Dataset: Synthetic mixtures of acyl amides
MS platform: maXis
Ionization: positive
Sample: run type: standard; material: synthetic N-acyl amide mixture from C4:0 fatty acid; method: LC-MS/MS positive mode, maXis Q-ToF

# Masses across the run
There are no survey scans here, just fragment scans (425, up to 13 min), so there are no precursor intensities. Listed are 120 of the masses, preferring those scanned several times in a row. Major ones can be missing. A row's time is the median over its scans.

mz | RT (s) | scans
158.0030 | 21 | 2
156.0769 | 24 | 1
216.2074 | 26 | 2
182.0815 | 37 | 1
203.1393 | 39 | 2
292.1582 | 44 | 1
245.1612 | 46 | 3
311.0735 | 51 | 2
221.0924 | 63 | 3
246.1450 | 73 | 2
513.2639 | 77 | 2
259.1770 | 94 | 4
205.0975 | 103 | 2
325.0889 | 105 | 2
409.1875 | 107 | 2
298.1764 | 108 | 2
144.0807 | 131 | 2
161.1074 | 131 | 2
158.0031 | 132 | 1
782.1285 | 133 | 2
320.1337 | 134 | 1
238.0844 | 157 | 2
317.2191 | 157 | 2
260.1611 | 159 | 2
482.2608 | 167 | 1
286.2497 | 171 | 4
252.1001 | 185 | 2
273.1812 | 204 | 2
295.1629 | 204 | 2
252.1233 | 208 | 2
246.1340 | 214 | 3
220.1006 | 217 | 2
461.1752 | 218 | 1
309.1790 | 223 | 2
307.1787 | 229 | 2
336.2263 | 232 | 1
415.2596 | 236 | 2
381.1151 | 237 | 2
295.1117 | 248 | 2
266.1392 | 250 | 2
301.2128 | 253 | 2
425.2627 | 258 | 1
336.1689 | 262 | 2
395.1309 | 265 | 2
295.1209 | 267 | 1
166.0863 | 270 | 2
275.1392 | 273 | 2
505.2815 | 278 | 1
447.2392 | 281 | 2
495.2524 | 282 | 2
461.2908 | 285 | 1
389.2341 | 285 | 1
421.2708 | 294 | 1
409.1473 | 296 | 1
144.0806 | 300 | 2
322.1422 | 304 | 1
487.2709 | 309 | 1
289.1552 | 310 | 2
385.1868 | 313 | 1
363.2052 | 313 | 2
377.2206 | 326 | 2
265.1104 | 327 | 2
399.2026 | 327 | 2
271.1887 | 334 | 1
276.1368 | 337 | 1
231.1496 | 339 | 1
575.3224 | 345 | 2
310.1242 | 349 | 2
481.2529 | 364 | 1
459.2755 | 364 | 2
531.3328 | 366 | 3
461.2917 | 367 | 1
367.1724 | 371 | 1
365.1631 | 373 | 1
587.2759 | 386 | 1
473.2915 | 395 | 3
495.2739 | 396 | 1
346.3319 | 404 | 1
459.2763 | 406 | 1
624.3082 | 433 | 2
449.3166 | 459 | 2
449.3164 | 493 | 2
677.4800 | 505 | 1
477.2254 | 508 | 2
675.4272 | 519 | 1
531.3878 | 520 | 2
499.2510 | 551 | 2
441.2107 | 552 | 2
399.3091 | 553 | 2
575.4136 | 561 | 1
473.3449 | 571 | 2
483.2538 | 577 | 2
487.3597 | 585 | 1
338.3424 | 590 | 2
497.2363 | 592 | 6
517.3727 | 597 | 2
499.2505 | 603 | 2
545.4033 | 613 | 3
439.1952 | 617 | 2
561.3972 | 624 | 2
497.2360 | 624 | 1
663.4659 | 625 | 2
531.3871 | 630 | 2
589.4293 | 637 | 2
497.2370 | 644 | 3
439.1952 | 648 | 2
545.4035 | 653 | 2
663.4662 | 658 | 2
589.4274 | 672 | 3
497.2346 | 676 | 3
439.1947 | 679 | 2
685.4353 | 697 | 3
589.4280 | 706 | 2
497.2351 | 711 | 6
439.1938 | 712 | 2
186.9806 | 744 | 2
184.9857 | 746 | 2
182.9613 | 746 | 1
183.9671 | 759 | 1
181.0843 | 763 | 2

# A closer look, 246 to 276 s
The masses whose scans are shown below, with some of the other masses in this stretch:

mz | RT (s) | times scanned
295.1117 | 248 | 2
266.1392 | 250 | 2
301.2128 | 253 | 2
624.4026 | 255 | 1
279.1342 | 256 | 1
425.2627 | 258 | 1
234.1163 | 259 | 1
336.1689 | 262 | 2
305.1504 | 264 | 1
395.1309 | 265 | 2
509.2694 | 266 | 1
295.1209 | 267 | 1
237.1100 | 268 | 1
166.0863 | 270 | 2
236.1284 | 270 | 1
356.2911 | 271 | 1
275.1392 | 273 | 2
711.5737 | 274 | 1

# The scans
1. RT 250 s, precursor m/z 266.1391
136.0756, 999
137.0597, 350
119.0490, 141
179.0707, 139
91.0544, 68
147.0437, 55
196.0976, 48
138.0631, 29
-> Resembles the [M+H]+ spectrum of Tyr-C4:0 (CCCC(=O)NC(Cc1ccc(O)cc1)C(=O)O, m/z 252.1230); the precursor differs by +CH2. So [M+H]+ of C14H19NO4. Suggests one more CH2 (methylated form or homolog).
Assigned peaks: 91.0544: C7H7+; 119.0490: C8H7O+; 136.0756: C8H10NO+; 137.0597: C8H9O2+; 147.0437: C9H7O2+; 179.0707: C10H11O3+ (C4H9NO lost); 196.0976: C10H14NO3+ (C4H6O lost)

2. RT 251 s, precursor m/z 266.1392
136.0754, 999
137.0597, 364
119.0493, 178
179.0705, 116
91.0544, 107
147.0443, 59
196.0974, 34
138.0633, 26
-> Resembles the [M+H]+ spectrum of Tyr-C4:0 (CCCC(=O)NC(Cc1ccc(O)cc1)C(=O)O, m/z 252.1230); the precursor differs by +CH2. Formula C14H19NO4, [M+H]+. Likely change: one more CH2 (methylated form or homolog).
Assigned peaks: 91.0544: C7H7+; 119.0493: C8H7O+; 136.0754: C8H10NO+; 137.0597: C8H9O2+; 147.0443: C9H7O2+; 179.0705: C10H11O3+ (C4H9NO lost); 196.0974: C10H14NO3+ (C4H6O lost)

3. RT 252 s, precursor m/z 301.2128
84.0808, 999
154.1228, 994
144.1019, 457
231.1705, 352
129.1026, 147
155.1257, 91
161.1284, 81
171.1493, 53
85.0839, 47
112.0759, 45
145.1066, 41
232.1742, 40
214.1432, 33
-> Ion C15H29N2O4+, likely [M+H]+ of C15H28N2O4; structure open.
Assigned peaks: 84.0808: C5H10N+; 112.0759: C6H10NO+; 129.1026: C6H13N2O+; 144.1019: C7H14NO2+; 154.1228: C9H16NO+; 161.1284: C7H17N2O2+; 171.1493: C9H19N2O+; 231.1705: C11H23N2O3+ (C4H6O lost)

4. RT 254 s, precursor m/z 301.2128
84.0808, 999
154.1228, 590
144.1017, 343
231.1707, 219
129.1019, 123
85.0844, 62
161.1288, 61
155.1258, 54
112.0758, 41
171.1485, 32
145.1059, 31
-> Ion C15H29N2O4+, likely [M+H]+ of C15H28N2O4; structure open. Class: Carboxylic acids and derivatives.
Assigned peaks: 84.0808: C5H10N+; 112.0758: C6H10NO+; 129.1019: C6H13N2O+; 144.1017: C7H14NO2+; 154.1228: C9H16NO+; 161.1288: C7H17N2O2+; 231.1707: C11H23N2O3+ (C4H6O lost)

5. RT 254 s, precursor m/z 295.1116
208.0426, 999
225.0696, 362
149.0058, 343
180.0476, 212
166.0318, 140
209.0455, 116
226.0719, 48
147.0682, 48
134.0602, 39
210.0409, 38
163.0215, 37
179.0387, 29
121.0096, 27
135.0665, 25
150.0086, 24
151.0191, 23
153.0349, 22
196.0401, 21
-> Ranked ion formulas (unconfirmed): C14H19N2O3S+, score 0.79. If right, neutral C14H18N2O3S, [M+H]+. Under C14H19N2O3S+: peaks explained: 225.0696 C10H13N2O2S+, 208.0426 C10H10NO2S+, 180.0476 C9H10NOS+, 166.0318 C8H8NOS+, 149.0058 C8H5OS+. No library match.

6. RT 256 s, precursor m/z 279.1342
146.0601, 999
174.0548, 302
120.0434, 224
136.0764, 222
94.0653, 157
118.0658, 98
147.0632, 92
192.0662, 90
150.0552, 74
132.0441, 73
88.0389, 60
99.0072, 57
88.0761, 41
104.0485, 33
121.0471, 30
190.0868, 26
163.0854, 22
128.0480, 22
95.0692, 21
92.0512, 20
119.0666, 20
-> Ion C14H19N2O4+, likely [M+H]+ of C14H18N2O4; structure open.
Assigned peaks: 88.0389: C3H6NO2+; 88.0761: C4H10NO+; 94.0653: C6H8N+; 99.0072: C4H3O3+; 118.0658: C8H8N+; 120.0434: C7H6NO+; 132.0441: C8H6NO+; 136.0764: C8H10NO+; 146.0601: C9H8NO+; 150.0552: C8H8NO2+; 174.0548: C10H8NO2+; 192.0662: C10H10NO3+ (C4H9NO lost)

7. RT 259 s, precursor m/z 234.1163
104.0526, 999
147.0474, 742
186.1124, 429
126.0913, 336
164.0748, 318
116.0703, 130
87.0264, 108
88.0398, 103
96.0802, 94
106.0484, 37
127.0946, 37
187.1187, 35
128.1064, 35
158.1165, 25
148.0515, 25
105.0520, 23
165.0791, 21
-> Level 3: related to the [M+H]+ ion of Met-C4:0, CCCC(=O)NC(CCSC)C(=O)O, with +CH2 (+14.0157 Da). Formula C10H19NO3S, [M+H]+. Most simply one more CH2 (methylated form or homolog), position undetermined.
Assigned peaks: 87.0264: C4H7S+; 96.0802: C6H10N+; 104.0526: C4H10NS+; 116.0703: C5H10NO2+; 126.0913: C7H12NO+; 147.0474: C6H11O2S+ (C4H9NO lost); 164.0748: C6H14NO2S+ (C4H6O lost); 186.1124: C9H16NO3+ (CH4S lost)

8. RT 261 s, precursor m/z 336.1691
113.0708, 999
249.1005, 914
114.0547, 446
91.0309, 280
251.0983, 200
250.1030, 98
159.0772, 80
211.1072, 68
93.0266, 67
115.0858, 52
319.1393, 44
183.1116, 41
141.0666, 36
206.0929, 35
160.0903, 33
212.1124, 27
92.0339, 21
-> Fragments with one fitting formula: 114.0547 C5H8NO2+, 113.0708 C5H9N2O+. No confident formula. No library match.

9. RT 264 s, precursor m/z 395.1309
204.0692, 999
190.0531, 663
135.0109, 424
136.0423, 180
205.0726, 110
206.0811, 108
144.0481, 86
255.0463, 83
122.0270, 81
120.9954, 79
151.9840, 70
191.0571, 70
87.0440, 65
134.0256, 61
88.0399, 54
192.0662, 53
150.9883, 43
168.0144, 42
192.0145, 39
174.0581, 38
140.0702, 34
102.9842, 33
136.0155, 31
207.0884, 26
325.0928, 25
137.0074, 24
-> Fragments with one fitting formula: 87.0440 C4H7O2+. Ranked ion formulas (unconfirmed): C15H27N2O6S2+, score 0.14. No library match.

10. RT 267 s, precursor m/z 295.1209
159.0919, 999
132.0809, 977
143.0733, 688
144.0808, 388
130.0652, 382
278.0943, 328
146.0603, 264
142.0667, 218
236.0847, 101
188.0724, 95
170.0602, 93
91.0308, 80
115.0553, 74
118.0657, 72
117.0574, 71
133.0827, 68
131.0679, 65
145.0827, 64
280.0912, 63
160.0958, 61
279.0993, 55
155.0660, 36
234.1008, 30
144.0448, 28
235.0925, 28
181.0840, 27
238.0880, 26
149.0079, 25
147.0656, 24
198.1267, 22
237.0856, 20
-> Tentative composition C19H16N2Na+. Another ion of the same compound would help confirm this.
Assigned peaks: 118.0657: C8H8N+; 130.0652: C9H8N+; 132.0809: C9H10N+; 143.0733: C10H9N+•; 144.0808: C10H10N+; 159.0919: C10H11N2+; 278.0943: C19H13NNa+ (NH3 lost)

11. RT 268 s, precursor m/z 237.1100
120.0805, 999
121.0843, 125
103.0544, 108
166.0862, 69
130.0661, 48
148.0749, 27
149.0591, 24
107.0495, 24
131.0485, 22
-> Fragments with one fitting formula: 120.0805 C8H10N+. Commonly read as 120.0805 (phenylalanine immonium), though other structures fit. No confident formula. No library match.

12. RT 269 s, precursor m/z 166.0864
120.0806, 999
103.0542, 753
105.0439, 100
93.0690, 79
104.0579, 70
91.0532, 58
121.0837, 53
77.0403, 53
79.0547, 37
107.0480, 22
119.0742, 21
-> Neutral formula C9H11NO2 ([M+H]+); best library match Phenylalanine, SMILES NC(Cc1ccccc1)C(=O)O.
Assigned peaks: 79.0547: C6H7+ (C3H5NO2 lost); 91.0532: C7H7+ benzyl/tropylium; 93.0690: C7H9+ (C2H3NO2 lost); 103.0542: C8H7+ (CH5NO2 lost); 120.0806: C8H10N+ phenylalanine immonium

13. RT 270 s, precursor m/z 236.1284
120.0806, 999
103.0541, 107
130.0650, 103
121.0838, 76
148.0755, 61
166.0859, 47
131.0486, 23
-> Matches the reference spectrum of Phe-C4:0. Formula C13H17NO3, ion [M+H]+, structure CCCC(=O)NC(Cc1ccccc1)C(=O)O.
Assigned peaks: 103.0541: C8H7+; 120.0806: C8H10N+ phenylalanine immonium; 130.0650: C9H8N+; 131.0486: C9H7O+; 148.0755: C9H10NO+ (C4H8O2 lost); 166.0859: C9H12NO2+ (C4H6O lost)

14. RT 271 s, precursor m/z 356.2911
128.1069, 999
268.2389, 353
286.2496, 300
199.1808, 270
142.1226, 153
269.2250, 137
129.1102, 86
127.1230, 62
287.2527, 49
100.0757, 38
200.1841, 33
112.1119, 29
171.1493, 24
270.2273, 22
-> [M+H]+ of C19H37N3O3; best candidate, uncertain: CCCC(=O)NCCCCN(CCCNC(=O)CCC)C(=O)CCC.
Structure candidates for C19H37N3O3 [M+H]+, most likely first: CCCC(=O)NCCCCN(CCCNC(=O)CCC)C(=O)CCC: 63%; none of these: 37%
Assigned peaks: 127.1230: C7H15N2+; 128.1069: C7H14NO+; 142.1226: C8H16NO+; 199.1808: C11H23N2O+; 268.2389: C15H30N3O+ (C4H8O2 lost); 286.2496: C15H32N3O2+ (C4H6O lost)

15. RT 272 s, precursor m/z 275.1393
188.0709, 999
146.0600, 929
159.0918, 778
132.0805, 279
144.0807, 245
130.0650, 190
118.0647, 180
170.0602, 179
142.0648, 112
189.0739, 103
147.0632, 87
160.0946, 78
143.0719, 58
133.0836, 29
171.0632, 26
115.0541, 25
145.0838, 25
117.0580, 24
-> Ion C15H19N2O3+, likely [M+H]+ of C15H18N2O3; structure open.
Structure candidates for C15H18N2O3 [M+H]+, most likely first: C4:0 N-Acyl Tryptophan, CCCC(=O)NC(Cc1c[nH]c2ccccc12)C(=O)O (in silico): 7%; 3-(1H-indol-3-yl)-2-(2-methylpropanamido)propanoic acid, CC(C)C(=O)NC(Cc1c[nH]c2ccccc12)C(=O)O: 5%; none of these: 88%
Assigned peaks: 118.0647: C8H8N+; 130.0650: C9H8N+; 132.0805: C9H10N+; 142.0648: C10H8N+; 144.0807: C10H10N+; 146.0600: C9H8NO+; 159.0918: C10H11N2+; 170.0602: C11H8NO+; 188.0709: C11H10NO2+ (C4H9NO lost)

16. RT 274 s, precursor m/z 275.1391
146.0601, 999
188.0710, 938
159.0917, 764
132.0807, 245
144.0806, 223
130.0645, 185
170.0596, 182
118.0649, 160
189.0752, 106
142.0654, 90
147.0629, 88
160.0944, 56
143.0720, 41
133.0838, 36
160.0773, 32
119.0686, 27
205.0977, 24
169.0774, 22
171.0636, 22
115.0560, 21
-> Ion C15H19N2O3+, likely [M+H]+ of C15H18N2O3; structure open.
Structure candidates for C15H18N2O3 [M+H]+, most likely first: C4:0 N-Acyl Tryptophan, CCCC(=O)NC(Cc1c[nH]c2ccccc12)C(=O)O (in silico): 7%; 3-(1H-indol-3-yl)-2-(2-methylpropanamido)propanoic acid, CC(C)C(=O)NC(Cc1c[nH]c2ccccc12)C(=O)O: 5%; none of these: 88%
Assigned peaks: 118.0649: C8H8N+; 130.0645: C9H8N+; 132.0807: C9H10N+; 142.0654: C10H8N+; 144.0806: C10H10N+; 146.0601: C9H8NO+; 159.0917: C10H11N2+; 170.0596: C11H8NO+; 188.0710: C11H10NO2+ (C4H9NO lost)

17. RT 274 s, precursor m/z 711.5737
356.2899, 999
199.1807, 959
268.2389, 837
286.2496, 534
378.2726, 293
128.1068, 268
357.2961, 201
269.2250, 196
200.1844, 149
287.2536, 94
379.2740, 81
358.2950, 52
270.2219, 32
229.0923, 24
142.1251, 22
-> Comes out with scan 14, and the two masses fit one molecule, C19H37N3O3, as [M+H]+ there and [2M+H]+ here. So this ion is probably C38H75N6O6+.
Assigned peaks: 128.1068: C7H14NO+; 199.1807: C11H23N2O+; 268.2389: C15H30N3O+; 286.2496: C15H32N3O2+; 356.2899: C19H38N3O3+

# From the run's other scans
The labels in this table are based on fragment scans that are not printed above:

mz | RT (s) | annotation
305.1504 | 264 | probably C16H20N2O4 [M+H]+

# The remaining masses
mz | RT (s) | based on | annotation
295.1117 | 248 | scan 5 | no label
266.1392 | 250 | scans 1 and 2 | probably C14H19NO4 [M+H]+
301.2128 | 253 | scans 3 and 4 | probably C15H28N2O4 [M+H]+
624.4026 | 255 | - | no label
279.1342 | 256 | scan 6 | probably C14H18N2O4 [M+H]+
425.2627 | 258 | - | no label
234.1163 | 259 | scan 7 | probably C10H19NO3S [M+H]+
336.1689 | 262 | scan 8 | no label
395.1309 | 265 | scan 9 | no label
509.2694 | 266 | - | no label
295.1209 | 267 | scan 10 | tentatively C19H16N2Na+
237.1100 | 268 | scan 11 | no label
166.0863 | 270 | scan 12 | putatively Phenylalanine, C9H11NO2 [M+H]+
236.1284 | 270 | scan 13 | putatively Phe-C4:0, C13H17NO3 [M+H]+
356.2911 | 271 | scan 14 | tentatively CCCC(=O)NCCCCN(CCCNC(=O)CCC)C(=O)CCC, C19H37N3O3 [M+H]+
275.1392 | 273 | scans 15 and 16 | probably C15H18N2O3 [M+H]+
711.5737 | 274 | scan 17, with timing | probably [2M+H]+ of the molecule that gives 356.2911 (tentatively CCCC(=O)NCCCCN(CCCNC(=O)CCC)C(=O)CCC)

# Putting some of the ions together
- At 271 s, 2 masses probably come from one molecule, tentatively CCCC(=O)NCCCCN(CCCNC(=O)CCC)C(=O)CCC (C19H37N3O3): 356.2911 [M+H]+ and 711.5737 [2M+H]+.